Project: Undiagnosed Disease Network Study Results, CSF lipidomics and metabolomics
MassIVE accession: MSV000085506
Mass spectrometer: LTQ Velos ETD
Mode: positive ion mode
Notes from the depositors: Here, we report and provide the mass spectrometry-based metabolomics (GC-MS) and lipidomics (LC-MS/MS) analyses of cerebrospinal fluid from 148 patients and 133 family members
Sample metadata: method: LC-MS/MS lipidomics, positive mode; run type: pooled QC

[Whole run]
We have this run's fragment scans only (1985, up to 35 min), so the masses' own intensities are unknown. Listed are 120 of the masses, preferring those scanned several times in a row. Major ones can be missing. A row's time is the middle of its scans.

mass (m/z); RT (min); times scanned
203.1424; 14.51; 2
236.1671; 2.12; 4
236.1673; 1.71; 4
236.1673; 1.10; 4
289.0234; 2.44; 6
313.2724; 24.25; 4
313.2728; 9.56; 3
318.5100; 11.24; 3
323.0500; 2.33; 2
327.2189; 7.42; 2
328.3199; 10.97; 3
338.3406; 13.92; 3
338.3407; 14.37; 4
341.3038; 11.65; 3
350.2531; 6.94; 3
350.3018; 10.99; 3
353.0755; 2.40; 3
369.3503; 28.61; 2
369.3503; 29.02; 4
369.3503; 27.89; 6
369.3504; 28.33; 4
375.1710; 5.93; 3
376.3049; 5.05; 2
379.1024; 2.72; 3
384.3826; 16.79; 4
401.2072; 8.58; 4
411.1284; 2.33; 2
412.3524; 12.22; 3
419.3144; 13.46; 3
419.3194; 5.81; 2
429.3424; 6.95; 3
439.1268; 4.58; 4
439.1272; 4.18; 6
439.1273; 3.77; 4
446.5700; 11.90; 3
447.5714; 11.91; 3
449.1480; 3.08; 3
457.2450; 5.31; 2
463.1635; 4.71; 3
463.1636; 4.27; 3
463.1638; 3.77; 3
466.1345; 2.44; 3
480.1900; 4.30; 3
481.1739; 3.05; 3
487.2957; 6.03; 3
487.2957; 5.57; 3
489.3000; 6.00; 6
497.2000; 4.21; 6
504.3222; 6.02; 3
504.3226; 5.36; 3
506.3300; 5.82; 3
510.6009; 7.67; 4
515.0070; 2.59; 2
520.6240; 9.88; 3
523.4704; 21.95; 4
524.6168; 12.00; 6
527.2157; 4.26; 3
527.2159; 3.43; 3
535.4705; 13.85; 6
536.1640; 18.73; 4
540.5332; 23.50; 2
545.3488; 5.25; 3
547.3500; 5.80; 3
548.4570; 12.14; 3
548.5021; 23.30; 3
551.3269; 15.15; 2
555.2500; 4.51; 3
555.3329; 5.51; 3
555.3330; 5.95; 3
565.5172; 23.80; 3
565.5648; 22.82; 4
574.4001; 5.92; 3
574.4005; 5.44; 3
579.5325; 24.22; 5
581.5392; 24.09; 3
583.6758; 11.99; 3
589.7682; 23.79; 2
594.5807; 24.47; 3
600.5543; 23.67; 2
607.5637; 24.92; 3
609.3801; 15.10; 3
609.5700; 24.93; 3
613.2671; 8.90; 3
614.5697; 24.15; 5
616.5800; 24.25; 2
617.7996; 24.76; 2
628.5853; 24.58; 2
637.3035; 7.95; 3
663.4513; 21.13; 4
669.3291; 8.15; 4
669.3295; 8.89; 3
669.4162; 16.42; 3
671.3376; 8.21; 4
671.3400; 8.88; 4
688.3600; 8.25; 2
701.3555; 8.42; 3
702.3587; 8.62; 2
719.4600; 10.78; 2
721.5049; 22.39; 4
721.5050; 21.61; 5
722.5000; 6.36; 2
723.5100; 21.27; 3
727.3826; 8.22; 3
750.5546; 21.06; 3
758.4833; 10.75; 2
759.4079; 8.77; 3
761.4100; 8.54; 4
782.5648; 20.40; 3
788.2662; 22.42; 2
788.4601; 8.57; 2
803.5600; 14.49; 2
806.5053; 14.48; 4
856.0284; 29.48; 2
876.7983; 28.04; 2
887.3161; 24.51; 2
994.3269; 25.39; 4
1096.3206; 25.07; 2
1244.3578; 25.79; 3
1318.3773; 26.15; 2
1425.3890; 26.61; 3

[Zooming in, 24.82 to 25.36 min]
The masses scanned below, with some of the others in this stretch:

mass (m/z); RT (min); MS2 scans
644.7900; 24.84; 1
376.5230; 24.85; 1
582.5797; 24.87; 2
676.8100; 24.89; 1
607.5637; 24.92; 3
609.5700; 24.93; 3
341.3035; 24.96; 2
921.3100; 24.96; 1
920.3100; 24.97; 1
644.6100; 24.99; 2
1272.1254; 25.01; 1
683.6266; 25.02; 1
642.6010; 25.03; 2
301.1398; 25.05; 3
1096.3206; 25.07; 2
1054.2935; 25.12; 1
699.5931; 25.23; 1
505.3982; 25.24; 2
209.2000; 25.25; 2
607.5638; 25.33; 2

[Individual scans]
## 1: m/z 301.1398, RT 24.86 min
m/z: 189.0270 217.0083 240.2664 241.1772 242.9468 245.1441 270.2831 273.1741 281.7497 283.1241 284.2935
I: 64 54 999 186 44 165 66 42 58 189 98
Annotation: Ion formula C16H22NaO4+; adduct and structure open. Another ion of the same compound would help confirm this.

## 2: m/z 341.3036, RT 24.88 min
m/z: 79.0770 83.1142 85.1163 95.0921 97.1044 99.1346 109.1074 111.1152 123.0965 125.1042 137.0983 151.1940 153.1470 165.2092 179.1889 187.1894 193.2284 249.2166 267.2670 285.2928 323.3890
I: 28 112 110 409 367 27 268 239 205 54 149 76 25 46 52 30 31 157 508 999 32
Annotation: Ion formula C21H41O3+; adduct and structure open. A better scan would help confirm this. Much of the strong signal is not assigned to this ion.

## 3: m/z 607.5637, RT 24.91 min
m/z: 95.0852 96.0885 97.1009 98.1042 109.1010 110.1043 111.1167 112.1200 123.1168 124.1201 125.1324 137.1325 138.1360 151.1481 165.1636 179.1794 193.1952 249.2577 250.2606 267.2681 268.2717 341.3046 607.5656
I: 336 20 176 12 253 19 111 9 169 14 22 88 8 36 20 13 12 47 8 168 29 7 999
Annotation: Ion formula C39H75O4+; adduct and structure open. Estimated probability 1.00. Likely class: Glycerolipids.
Fragment ions:
  m/z 95.0852 C7H11+
  m/z 97.1009 C7H13+
  m/z 109.1010 C8H13+
  m/z 111.1167 C8H15+
  m/z 123.1168 C9H15+
  m/z 125.1324 C9H17+
  m/z 137.1325 C10H17+
  m/z 151.1481 C11H19+
  m/z 165.1636 C12H21+
  m/z 249.2577 C18H33+
  m/z 267.2681 C18H35O+
  m/z 607.5656 precursor

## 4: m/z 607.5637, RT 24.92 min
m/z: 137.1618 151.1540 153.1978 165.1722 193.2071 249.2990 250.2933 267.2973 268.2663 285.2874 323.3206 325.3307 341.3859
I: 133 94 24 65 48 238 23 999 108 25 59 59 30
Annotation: Ion formula C39H75O4+; adduct and structure open. A better scan would help confirm this.

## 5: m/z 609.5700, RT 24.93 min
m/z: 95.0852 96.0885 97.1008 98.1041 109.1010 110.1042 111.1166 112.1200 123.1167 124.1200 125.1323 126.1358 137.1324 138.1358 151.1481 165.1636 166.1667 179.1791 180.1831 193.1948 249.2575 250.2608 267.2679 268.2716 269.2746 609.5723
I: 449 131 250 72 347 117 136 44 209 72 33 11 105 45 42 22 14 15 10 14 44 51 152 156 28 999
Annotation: Fragments with one fitting formula: 151.1481 C11H19+, 137.1324 C10H17+, 125.1323 C9H17+, 123.1167 C9H15+, 111.1166 C8H15+, 109.1010 C8H13+, 97.1008 C7H13+, 95.0852 C7H11+.

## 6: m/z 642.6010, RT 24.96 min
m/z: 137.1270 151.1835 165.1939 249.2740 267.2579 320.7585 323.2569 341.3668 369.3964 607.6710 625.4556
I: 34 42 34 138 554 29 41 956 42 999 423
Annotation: Tentative composition C39H80NO5+. A better scan would help confirm this.

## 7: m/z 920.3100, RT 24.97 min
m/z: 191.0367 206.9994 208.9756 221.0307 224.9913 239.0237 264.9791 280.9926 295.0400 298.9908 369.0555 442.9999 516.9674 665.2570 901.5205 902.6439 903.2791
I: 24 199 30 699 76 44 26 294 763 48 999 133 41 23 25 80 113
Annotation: Likely siloxane background ion. A better scan would help confirm this. Estimated probability 0.93.

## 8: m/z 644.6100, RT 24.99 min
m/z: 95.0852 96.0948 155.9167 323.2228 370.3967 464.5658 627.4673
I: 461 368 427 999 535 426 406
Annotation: Tentative composition C39H80NO5+. The selected precursor is its M+2 isotope peak.

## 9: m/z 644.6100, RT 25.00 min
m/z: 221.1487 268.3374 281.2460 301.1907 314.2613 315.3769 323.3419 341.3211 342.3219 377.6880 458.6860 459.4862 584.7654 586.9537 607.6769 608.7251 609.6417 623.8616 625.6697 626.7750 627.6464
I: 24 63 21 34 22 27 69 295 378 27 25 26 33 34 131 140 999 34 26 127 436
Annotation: Tentative composition C39H80NO5+. The selected precursor is its M+2 isotope peak.

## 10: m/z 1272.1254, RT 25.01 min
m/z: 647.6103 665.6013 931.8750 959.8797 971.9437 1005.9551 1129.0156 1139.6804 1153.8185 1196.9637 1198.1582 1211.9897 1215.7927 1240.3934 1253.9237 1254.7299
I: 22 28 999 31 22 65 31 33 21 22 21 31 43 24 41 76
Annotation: Tentative composition C78H152NaO10+.
Fragment ions:
  m/z 931.8750 C60H115O6+
  m/z 1005.9551 C66H126NaO4+

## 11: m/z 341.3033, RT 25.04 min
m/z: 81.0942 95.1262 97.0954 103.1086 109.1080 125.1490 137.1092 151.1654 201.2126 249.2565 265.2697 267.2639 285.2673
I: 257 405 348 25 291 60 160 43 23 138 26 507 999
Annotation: Tentative composition C21H41O3+. A better scan would help confirm this. Much of the strong signal is not assigned to this ion.

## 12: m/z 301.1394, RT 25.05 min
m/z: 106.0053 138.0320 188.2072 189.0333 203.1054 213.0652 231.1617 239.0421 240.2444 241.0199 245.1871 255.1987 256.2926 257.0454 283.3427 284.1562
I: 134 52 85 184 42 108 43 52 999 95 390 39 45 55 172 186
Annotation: Tentative composition C16H22NaO4+. Another ion of the same compound would help confirm this.

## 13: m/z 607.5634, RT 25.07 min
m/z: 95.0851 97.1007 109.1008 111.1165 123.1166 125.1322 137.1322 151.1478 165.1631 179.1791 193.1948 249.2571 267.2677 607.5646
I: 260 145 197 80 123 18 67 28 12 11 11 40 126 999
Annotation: Ion formula C39H75O4+; adduct and structure open. Estimated probability 1.00.
Fragment ions:
  m/z 95.0851 C7H11+
  m/z 97.1007 C7H13+
  m/z 109.1008 C8H13+
  m/z 111.1165 C8H15+
  m/z 123.1166 C9H15+
  m/z 125.1322 C9H17+
  m/z 137.1322 C10H17+
  m/z 151.1478 C11H19+
  m/z 165.1631 C12H21+
  m/z 179.1791 C13H23+
  m/z 193.1948 C14H25+
  m/z 249.2571 C18H33+
  m/z 267.2677 C18H35O+
  m/z 607.5646 precursor

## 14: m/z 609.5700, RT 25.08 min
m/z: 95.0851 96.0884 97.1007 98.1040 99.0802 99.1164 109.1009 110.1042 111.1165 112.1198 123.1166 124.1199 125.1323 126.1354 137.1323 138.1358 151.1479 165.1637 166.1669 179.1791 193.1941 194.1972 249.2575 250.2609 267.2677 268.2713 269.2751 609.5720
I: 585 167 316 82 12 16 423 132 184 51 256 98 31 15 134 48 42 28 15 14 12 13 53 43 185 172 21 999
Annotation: Fragments with one fitting formula: 151.1479 C11H19+, 137.1323 C10H17+, 125.1323 C9H17+, 123.1166 C9H15+, 111.1165 C8H15+, 109.1009 C8H13+, 97.1007 C7H13+, 95.0851 C7H11+.

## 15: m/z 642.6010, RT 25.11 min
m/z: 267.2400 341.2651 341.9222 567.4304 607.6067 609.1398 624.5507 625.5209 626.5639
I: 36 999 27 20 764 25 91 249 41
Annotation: Tentative composition C39H80NO5+. A better scan would help confirm this. Much of the strong signal is not assigned to this ion.

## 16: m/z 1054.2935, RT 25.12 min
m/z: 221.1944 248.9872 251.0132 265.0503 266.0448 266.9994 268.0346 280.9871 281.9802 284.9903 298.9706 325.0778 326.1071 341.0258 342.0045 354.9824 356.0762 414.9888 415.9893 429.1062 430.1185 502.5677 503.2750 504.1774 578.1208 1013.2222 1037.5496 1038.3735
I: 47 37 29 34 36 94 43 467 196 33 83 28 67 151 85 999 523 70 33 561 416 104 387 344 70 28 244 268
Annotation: Likely siloxane background ion. A better scan would help confirm this. Estimated probability 0.93.

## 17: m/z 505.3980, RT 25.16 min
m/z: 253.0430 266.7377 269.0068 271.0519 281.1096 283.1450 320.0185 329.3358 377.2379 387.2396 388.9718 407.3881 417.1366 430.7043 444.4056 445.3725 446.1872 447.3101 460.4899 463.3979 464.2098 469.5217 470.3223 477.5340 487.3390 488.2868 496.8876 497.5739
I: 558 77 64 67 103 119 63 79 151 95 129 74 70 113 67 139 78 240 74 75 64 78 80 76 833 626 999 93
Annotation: Tentative composition C30H53N2O4+. A better scan would help confirm this. Much of the strong signal is not assigned to this ion.

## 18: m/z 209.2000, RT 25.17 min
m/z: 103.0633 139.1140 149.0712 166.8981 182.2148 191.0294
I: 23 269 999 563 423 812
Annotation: Tentative composition C13H25N2+. A better scan would help confirm this. Much of the strong signal is not assigned to this ion.

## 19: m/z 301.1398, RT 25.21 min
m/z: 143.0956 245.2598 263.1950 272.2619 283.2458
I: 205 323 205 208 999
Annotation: Tentative composition C16H22NaO4+. A better scan would help confirm this.

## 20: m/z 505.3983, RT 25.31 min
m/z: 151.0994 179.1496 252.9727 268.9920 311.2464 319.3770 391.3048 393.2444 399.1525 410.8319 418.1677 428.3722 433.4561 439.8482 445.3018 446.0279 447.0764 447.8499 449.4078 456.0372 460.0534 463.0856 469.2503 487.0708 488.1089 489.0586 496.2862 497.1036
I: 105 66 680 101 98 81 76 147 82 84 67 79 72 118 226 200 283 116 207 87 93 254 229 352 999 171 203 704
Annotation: Tentative composition C30H53N2O4+. A better scan would help confirm this. Much of the strong signal is not assigned to this ion.

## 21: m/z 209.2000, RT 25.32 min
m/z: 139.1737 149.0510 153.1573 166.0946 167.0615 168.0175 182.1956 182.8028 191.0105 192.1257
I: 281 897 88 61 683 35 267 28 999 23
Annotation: Tentative composition C13H25N2+. A better scan would help confirm this. Much of the strong signal is not assigned to this ion.

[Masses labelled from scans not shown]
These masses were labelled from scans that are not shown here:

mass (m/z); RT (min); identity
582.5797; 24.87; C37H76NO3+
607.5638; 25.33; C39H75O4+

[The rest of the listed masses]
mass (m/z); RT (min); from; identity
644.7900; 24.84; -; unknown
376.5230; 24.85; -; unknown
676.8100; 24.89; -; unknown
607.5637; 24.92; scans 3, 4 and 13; C39H75O4+
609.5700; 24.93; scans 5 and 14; unknown
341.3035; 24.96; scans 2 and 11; probably C21H41O3+ (the spectrum may be mixed)
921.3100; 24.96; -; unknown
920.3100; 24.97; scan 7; probably a siloxane background ion
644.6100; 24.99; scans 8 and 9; perhaps an isotope peak of C39H80NO5+
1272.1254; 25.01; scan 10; tentatively C78H152NaO10+
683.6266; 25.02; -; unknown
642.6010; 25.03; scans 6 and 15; tentatively C39H80NO5+
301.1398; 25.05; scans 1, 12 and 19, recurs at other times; probably C16H22NaO4+ (perhaps background, or a peak's tail)
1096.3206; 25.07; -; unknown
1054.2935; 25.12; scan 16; probably a siloxane background ion
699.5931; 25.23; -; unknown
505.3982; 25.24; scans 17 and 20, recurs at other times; tentatively C30H53N2O4+ (the spectrum may be mixed) (perhaps background, or a peak's tail)
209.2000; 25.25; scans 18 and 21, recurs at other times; tentatively C13H25N2+ (the spectrum may be mixed) (perhaps background, or a peak's tail)